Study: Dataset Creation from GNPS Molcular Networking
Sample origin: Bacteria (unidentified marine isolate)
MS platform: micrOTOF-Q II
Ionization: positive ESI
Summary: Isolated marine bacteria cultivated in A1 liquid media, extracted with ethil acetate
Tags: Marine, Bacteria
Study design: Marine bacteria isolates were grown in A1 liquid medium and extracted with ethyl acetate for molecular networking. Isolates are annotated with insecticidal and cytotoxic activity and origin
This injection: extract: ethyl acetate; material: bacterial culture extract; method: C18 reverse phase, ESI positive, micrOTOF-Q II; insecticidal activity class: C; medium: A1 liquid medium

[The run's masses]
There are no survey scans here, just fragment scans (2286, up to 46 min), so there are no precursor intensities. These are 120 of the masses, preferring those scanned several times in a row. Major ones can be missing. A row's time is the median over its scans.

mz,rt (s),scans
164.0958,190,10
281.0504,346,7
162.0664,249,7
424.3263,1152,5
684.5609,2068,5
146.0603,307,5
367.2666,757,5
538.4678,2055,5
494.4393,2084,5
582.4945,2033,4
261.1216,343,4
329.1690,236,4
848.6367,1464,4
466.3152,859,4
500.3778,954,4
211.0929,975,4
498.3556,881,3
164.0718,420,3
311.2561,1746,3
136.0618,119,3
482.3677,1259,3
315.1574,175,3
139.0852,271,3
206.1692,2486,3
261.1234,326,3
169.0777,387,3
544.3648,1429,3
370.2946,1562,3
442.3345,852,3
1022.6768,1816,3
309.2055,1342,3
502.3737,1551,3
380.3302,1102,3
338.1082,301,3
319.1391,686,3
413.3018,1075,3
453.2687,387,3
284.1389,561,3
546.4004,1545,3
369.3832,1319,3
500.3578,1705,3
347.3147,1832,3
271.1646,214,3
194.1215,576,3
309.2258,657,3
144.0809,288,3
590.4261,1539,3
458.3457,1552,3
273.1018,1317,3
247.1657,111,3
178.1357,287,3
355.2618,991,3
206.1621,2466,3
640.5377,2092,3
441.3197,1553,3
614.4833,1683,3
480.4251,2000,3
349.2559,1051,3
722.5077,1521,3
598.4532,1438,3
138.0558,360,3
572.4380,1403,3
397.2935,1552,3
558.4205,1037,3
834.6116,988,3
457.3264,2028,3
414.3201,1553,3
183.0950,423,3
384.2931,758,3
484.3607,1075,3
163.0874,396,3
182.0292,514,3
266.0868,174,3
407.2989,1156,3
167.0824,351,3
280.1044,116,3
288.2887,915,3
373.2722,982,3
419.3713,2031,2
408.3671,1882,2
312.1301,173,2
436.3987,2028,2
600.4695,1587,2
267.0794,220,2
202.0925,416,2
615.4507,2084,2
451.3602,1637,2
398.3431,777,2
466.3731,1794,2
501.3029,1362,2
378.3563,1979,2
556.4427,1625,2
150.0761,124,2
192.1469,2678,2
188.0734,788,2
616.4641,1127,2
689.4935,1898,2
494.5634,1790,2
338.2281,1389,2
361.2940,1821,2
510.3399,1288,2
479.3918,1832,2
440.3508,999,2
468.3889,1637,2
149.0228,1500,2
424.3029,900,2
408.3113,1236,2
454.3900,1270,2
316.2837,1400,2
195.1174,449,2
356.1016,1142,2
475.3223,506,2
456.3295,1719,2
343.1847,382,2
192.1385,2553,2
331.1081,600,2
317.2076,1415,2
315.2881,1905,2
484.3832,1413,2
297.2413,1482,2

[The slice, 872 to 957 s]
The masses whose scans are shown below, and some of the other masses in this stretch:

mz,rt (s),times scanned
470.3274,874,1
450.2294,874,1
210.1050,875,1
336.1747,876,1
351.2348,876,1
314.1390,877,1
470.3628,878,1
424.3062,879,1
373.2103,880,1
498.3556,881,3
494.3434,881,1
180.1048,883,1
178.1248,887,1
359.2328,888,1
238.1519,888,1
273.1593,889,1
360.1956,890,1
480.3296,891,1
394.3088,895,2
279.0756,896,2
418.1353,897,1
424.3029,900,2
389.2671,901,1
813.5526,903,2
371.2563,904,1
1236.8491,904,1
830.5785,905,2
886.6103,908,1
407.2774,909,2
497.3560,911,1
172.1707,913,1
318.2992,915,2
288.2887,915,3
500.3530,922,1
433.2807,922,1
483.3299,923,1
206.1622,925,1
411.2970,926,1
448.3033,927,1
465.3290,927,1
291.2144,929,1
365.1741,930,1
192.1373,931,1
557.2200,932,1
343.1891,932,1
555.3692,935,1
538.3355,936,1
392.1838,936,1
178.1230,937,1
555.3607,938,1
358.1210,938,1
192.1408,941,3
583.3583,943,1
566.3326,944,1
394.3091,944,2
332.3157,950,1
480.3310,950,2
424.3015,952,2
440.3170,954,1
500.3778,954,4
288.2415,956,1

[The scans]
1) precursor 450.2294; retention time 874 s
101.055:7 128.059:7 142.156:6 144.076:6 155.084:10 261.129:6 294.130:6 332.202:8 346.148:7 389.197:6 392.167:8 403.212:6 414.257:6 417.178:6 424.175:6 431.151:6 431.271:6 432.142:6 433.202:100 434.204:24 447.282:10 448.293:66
Best ion formula, uncertain: C20H36NO10+. A better scan would help confirm this.
Annotated peaks: 433.202 C20H33O10+ (NH3 lost); 346.148 C15H24NO8+ (C5H12O2 lost); 332.202 C16H30NO6+ (C4H6O4 lost); 261.129 C12H21O6+ (C8H15NO4 lost); 155.084 C12H11+
Ranked candidates for C20H32O10 [M+NH4]+: 1,4,7,14,17,20-hexaoxacyclohexacosane-8,13,21,26-tetrone, O=C1CCCCC(=O)OCCOCCOC(=O)CCCCC(=O)OCCOCCO1 (33%); C1COC2COC3C(COC23)OCCOCCOC2COC3C(COC23)OCCO1 (6%); not listed (61%)

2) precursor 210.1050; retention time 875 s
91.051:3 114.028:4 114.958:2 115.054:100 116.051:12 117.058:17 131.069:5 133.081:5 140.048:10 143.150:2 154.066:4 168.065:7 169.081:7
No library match. Tentative formulas, best first: C13H12N3+ 0.13.

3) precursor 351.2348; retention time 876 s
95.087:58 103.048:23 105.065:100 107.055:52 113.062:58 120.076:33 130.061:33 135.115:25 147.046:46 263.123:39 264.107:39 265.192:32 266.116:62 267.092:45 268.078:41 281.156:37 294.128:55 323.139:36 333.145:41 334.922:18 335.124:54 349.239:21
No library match. No confident formula. Small ions: 103.048 C3H7N2O2+, 95.087 C7H11+.

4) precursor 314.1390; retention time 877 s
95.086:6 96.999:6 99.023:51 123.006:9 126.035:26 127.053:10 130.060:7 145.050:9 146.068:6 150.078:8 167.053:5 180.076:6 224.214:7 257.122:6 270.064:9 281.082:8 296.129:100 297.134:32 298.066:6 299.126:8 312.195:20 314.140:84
Best ion formula, uncertain: C18H20NO4+.
Annotated peaks: 314.140 C18H20NO4+ precursor; 296.129 C18H18NO3+ (H2O lost); 145.050 C6H9O4+ (C12H11N lost); 127.053 C10H7+ (C8H13NO4 lost); 95.086 C7H11+

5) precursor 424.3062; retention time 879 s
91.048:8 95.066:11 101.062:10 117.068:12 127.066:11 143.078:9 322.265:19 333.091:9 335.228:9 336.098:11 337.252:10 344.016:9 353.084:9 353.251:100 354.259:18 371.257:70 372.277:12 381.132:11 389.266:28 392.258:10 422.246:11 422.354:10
Best ion formula, uncertain: C24H42NO5+. Class: Steroids and steroid derivatives.
Annotated peaks: 389.266 C24H37O4+ (H2O + NH3 lost); 372.277 C20H38NO5+ (C4H4 lost); 371.257 C24H35O3+ (2 H2O + NH3 lost); 354.259 C20H36NO4+ (C4H6O lost); 117.068 C9H9+

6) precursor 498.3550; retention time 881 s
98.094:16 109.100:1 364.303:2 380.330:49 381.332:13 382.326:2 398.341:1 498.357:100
Best ion formula, uncertain: C31H48NO4+. Class: Steroids and steroid derivatives.
Annotated peaks: 498.357 C31H48NO4+ precursor; 382.326 C23H44NO3+ (C8H4O lost); 380.330 C27H42N+ (C4H6O4 lost)

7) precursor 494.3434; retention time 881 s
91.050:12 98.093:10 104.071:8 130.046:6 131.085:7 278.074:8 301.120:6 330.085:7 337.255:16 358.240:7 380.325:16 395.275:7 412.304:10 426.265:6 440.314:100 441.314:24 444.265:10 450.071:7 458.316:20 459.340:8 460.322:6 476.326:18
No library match. No confident formula. Losses from the precursor: 2 H2O to 458.316. Small ions: 104.071 C4H10NO2+.

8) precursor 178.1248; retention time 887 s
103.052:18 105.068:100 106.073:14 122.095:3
Best ion formula, uncertain: C11H16NO+.
Annotated peaks: 105.068 C8H9+ (C3H7NO lost)

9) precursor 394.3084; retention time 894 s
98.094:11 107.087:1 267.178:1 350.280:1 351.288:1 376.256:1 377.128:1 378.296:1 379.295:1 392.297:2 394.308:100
Ion C27H40NO+, likely [M+H]+ of C27H39NO; structure open. A better scan would help confirm this.
Annotated peaks: 394.308 C27H40NO+ precursor; 350.280 C25H36N+ (C2H4O lost); 98.094 C6H12N+

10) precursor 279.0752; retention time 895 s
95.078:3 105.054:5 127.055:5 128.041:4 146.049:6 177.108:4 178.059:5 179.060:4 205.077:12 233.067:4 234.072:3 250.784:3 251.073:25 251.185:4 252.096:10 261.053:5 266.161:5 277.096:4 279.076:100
Best ion formula, uncertain: C16H11N2O3+. A better scan would help confirm this.

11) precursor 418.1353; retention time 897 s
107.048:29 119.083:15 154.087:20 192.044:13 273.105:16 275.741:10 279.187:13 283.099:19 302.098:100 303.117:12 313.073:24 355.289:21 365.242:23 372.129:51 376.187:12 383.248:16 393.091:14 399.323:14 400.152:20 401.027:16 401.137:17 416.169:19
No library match. Tentative formulas, best first: C21H21N3NaO5+ 0.25. Losses from the precursor: CH2O2 to 372.129.

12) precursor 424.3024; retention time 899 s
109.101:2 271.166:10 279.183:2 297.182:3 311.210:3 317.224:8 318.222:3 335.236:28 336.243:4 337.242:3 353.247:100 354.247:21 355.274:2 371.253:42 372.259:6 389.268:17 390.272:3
Ion C24H42NO5+, likely [M+NH4]+ of C24H38O5; structure open. Class: Steroids and steroid derivatives.
Annotated peaks: 389.268 C24H37O4+ (H2O + NH3 lost); 371.253 C24H35O3+ (2 H2O + NH3 lost); 353.247 C24H33O2+; 335.236 C24H31O+

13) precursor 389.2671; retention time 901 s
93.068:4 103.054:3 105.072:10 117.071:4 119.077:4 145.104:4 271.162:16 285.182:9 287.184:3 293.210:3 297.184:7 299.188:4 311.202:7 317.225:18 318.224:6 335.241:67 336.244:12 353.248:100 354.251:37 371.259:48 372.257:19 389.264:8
Comes out with scan 12, and the two masses fit one molecule, C24H38O5, as [M+NH4]+ there and [M+H-H2O]+ here. That would make the ion C24H37O4+.
Annotated peaks: 389.264 C24H37O4+ precursor; 371.259 C24H35O3+ (H2O lost); 353.248 C24H33O2+ (2 H2O lost); 317.225 C24H29+; 311.202 C21H27O2+; 285.182 C19H25O2+ (C5H12O2 lost)

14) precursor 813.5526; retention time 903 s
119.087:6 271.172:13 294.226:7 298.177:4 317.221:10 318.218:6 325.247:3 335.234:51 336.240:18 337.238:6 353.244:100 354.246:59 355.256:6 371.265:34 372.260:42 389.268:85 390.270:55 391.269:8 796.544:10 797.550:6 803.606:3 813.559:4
Composition C48H77O10+; not identified further. Class: Steroids and steroid derivatives.
Annotated peaks: 391.269 C20H39O7+; 389.268 C24H37O4+; 353.244 C24H33O2+; 335.234 C24H31O+

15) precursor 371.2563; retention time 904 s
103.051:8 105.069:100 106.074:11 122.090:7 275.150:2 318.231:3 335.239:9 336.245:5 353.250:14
Appears at about the same time as scan 12, and the two masses fit one molecule, C24H38O5, as [M+NH4]+ there and [M+H-2H2O]+ here. That would make the ion C24H35O3+.
Annotated peaks: 353.250 C24H33O2+ (H2O lost); 335.239 C24H31O+ (2 H2O lost); 105.069 C8H9+

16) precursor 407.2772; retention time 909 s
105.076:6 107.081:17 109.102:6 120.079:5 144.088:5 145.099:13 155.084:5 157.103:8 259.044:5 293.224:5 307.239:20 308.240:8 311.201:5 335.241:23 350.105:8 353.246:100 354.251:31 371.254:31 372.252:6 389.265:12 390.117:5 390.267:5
[M+H]+ of C24H38O5; best candidate, uncertain: 3-alpha-7-beta-12-keto, CC(CCC(=O)O)C1CCC2C3C(O)CC4CC(O)CCC4(C)C3CC(=O)C12C. Class: Steroids and steroid derivatives.
Annotated peaks: 389.265 C24H37O4+ (H2O lost); 371.254 C24H35O3+ (2 H2O lost); 353.246 C24H33O2+ (3 H2O lost); 311.201 C21H27O2+; 307.239 C23H31+; 293.224 C22H29+; 155.084 C12H11+; 145.099 C11H13+; 109.102 C8H13+
Ranked candidates for C24H38O5 [M+H]+: 3-alpha-7-beta-12-keto, CC(CCC(=O)O)C1CCC2C3C(O)CC4CC(O)CCC4(C)C3CC(=O)C12C (58%); 3alpha,12beta-Dihydroxy-11-oxo-5beta-cholan-24-oic Acid, CC(CCC(=O)O)C1CCC2C3CCC4CC(O)CCC4(C)C3C(=O)C(O)C12C (4%); 3alpha,9alpha-Dihydroxy-11-oxo-5beta-cholan-24-oic Acid, CC(CCC(=O)O)C1CCC2C3CCC4CC(O)CCC4(C)C3(O)C(=O)CC12C (3%); CC(CCC(=O)O)C1CCC2C3C(O)C(=O)C4CC(O)CCC4(C)C3CCC12C (3%); not listed (32%)

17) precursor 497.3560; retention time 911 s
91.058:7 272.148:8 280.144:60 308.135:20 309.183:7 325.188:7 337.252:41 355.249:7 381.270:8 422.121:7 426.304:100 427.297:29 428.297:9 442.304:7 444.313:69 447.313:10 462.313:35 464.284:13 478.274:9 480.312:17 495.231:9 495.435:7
Best ion formula, uncertain: C27H49N2O6+. Another ion of the same compound would help confirm this.
Annotated peaks: 444.313 C27H42NO4+ (2 H2O + NH3 lost); 428.297 C23H42NO6+ (C4H7N lost); 427.297 C26H39N2O3+; 381.270 C21H37N2O4+ (C6H12O2 lost); 355.249 C20H35O5+ (C7H14N2O lost); 337.252 C24H33O+; 272.148 C13H22NO5+

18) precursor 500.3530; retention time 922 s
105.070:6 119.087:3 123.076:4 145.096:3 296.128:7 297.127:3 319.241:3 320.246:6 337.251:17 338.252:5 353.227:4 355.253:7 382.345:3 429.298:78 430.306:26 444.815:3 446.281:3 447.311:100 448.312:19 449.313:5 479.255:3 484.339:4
Ion C27H50NO7+, likely [M+NH4]+ of C27H46O7; structure open.
Annotated peaks: 447.311 C27H43O5+ (2 H2O + NH3 lost); 429.298 C27H41O4+; 353.227 C20H33O5+ (C7H17NO2 lost); 337.251 C24H33O+; 105.070 C8H9+
Ranked candidates for C27H46O7 [M+NH4]+: CC(CCC(=O)OCC(O)CO)C1CCC2C3C(O)CC4CC(O)CCC4(C)C3CC(O)C12C (in silico) (9%); CC(CCC(=O)OC(CO)CO)C1CCC2C3C(O)CC4CC(O)CCC4(C)C3CC(O)C12C (in silico) (4%); CC(CCC(=O)OCC(O)CO)C1CCC2C3C(O)C(O)C4CC(O)CCC4(C)C3CCC12C (in silico) (3%); not listed (84%)

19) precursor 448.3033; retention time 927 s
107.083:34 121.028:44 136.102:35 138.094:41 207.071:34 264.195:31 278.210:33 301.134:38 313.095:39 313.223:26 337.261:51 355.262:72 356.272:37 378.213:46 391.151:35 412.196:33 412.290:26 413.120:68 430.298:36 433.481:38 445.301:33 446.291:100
Best ion formula, uncertain: C26H42NO5+. A better scan would help confirm this.

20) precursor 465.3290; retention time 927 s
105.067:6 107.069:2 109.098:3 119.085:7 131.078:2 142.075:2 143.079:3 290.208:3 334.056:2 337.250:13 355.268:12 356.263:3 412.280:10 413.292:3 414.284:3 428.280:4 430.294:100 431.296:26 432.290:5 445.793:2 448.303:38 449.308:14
Ion C26H45N2O5+, likely [M+NH4]+ of C26H41NO5; structure open. Class: Steroids and steroid derivatives.
Annotated peaks: 448.303 C26H42NO5+ (NH3 lost); 430.294 C26H40NO4+ (H2O + NH3 lost); 412.280 C26H38NO3+ (2 H2O + NH3 lost); 119.085 C9H11+; 105.067 C3H9N2O2+

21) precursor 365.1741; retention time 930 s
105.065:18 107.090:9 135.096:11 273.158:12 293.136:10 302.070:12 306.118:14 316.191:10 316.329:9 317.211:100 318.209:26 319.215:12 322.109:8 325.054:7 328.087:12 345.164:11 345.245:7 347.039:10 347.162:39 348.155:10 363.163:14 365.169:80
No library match. No confident formula. Losses from the precursor: H2O to 347.162, HF to 345.164.

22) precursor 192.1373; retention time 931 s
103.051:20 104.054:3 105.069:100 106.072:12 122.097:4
Composition C12H18NO+; not identified further.
Annotated peaks: 122.097 C8H12N+ (C4H6O lost); 105.069 C8H9+ (C4H9NO lost)

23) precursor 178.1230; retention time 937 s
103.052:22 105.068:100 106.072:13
Best ion formula, uncertain: C11H16NO+.
Annotated peaks: 105.068 C8H9+ (C3H7NO lost); 103.052 C8H7+ (C3H9NO lost)

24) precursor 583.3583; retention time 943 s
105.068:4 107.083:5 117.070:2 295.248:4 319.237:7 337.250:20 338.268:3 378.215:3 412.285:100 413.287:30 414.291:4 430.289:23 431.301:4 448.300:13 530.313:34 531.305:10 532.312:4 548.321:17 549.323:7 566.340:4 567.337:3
Tentatively CC(CCC(=O)NCC(=O)O)C1CCC2C3C(O)CC4CC(OC(=O)CCC(=O)O)CCC4(C)C3CC(O)C12C or a related isomer (C30H47NO9, [M+NH4]+). Class: Steroids and steroid derivatives.
Annotated peaks: 548.321 C30H46NO8+ (H2O + NH3 lost); 531.305 C29H43N2O7+; 530.313 C30H44NO7+ (2 H2O + NH3 lost); 448.300 C26H42NO5+ (C4H9NO4 lost); 412.285 C19H42NO8+ (C11H9NO lost); 337.250 C19H33N2O3+; 107.083 C3H11N2O2+
Ranked candidates for C30H47NO9 [M+NH4]+: CC(CCC(=O)NCC(=O)O)C1CCC2C3C(O)CC4CC(OC(=O)CCC(=O)O)CCC4(C)C3CC(O)C12C (43%); CC(CCC(=O)NCC(=O)O)C1CCC2C3C(O)CC4CC(O)CCC4(C)C3CC(OC(=O)CCC(=O)O)C12C (in silico) (3%); not listed (54%)

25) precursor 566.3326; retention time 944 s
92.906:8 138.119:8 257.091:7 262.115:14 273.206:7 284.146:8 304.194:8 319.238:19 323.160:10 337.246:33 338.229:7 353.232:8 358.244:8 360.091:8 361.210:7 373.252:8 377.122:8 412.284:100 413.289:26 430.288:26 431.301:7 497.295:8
Elutes with scan 24, and together they fit one molecule, C30H47NO9, as [M+NH4]+ there and [M+H]+ here. The ion is then C30H48NO9+.
Annotated peaks: 412.284 C26H38NO3+ (C4H10O6 lost); 373.252 C27H33O+; 353.232 C20H33O5+; 338.229 C19H32NO4+; 284.146 C14H22NO5+; 273.206 C15H29O4+
Ranked candidates for C30H47NO9 [M+H]+: CC(CCC(=O)NCC(=O)O)C1CCC2C3C(O)CC4CC(OC(=O)CCC(=O)O)CCC4(C)C3CC(O)C12C (36%); not listed (64%)

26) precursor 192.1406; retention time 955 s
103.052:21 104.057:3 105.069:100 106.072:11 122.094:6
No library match. Tentative formulas, best first: C12H18NO+ 0.36.

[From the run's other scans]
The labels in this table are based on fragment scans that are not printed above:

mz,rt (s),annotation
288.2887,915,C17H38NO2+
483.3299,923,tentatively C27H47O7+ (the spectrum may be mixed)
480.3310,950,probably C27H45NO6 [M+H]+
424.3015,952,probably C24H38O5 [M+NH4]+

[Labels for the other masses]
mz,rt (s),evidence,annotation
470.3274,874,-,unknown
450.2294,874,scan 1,tentatively C20H36NO10+
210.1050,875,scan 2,unknown
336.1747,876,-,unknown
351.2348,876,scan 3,unknown
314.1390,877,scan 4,tentatively C18H20NO4+
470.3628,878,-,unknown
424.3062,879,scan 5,tentatively C24H42NO5+
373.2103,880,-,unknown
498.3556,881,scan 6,tentatively C31H48NO4+
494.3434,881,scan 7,unknown
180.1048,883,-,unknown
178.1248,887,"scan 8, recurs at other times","tentatively C11H16NO+ (perhaps background, or a peak's tail)"
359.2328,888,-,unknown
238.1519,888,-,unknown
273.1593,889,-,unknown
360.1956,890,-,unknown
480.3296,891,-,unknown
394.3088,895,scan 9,probably C27H39NO [M+H]+
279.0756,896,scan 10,tentatively C16H11N2O3+
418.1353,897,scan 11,unknown
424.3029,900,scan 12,probably C24H38O5 [M+NH4]+
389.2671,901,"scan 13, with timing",probably [M+H-H2O]+ of the molecule that gives 424.3029 (C24H38O5)
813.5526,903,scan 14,C48H77O10+
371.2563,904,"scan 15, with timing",probably [M+H-2H2O]+ of the molecule that gives 407.2774 (tentatively 3-alpha-7-beta-12-keto)
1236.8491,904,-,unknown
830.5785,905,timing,probably [2M+NH4]+ of the molecule that gives 407.2774 (tentatively 3-alpha-7-beta-12-keto)
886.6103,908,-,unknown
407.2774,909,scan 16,"tentatively 3-alpha-7-beta-12-keto, C24H38O5 [M+H]+"
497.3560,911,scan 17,tentatively C27H49N2O6+
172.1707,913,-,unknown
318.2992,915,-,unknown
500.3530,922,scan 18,probably C27H46O7 [M+NH4]+
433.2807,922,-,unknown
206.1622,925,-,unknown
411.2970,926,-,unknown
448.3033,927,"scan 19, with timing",probably [M+H]+ of the molecule that gives 465.3290 (C26H41NO5)
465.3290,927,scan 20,probably C26H41NO5 [M+NH4]+
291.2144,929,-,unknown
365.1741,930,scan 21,unknown
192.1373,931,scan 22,C12H18NO+
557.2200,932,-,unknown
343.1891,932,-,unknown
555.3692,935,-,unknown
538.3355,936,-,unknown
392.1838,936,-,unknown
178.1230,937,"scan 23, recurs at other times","tentatively C11H16NO+ (perhaps background, or a peak's tail)"
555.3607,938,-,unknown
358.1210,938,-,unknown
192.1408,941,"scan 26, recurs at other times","unknown (perhaps background, or a peak's tail)"
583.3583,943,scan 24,"tentatively CC(CCC(=O)NCC(=O)O)C1CCC2C3C(O)CC4CC(OC(=O)CCC(=O)O)CCC4(C)C3CC(O)C12C or an isomer, C30H47NO9 [M+NH4]+"
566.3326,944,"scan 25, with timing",probably [M+H]+ of the molecule that gives 583.3583 (C30H47NO9)
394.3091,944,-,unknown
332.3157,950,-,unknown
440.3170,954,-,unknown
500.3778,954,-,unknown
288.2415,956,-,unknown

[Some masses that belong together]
- At 900 s, 2 masses probably come from one molecule, C24H38O5: 424.3029 [M+NH4]+ and 389.2671 [M+H-H2O]+.
- At 909 s, 3 masses probably come from one molecule, tentatively 3-alpha-7-beta-12-keto (C24H38O5): 407.2774 [M+H]+, 371.2563 [M+H-2H2O]+ and 830.5785 [2M+NH4]+.
- At 927 s, 2 masses probably come from one molecule, C26H41NO5: 465.3290 [M+NH4]+ and 448.3033 [M+H]+.
- At 943 s, 2 masses probably come from one molecule, tentatively CC(CCC(=O)NCC(=O)O)C1CCC2C3C(O)CC4CC(OC(=O)CCC(=O)O)CCC4(C)C3CC(O)C12C or an isomer (C30H47NO9): 583.3583 [M+NH4]+ and 566.3326 [M+H]+.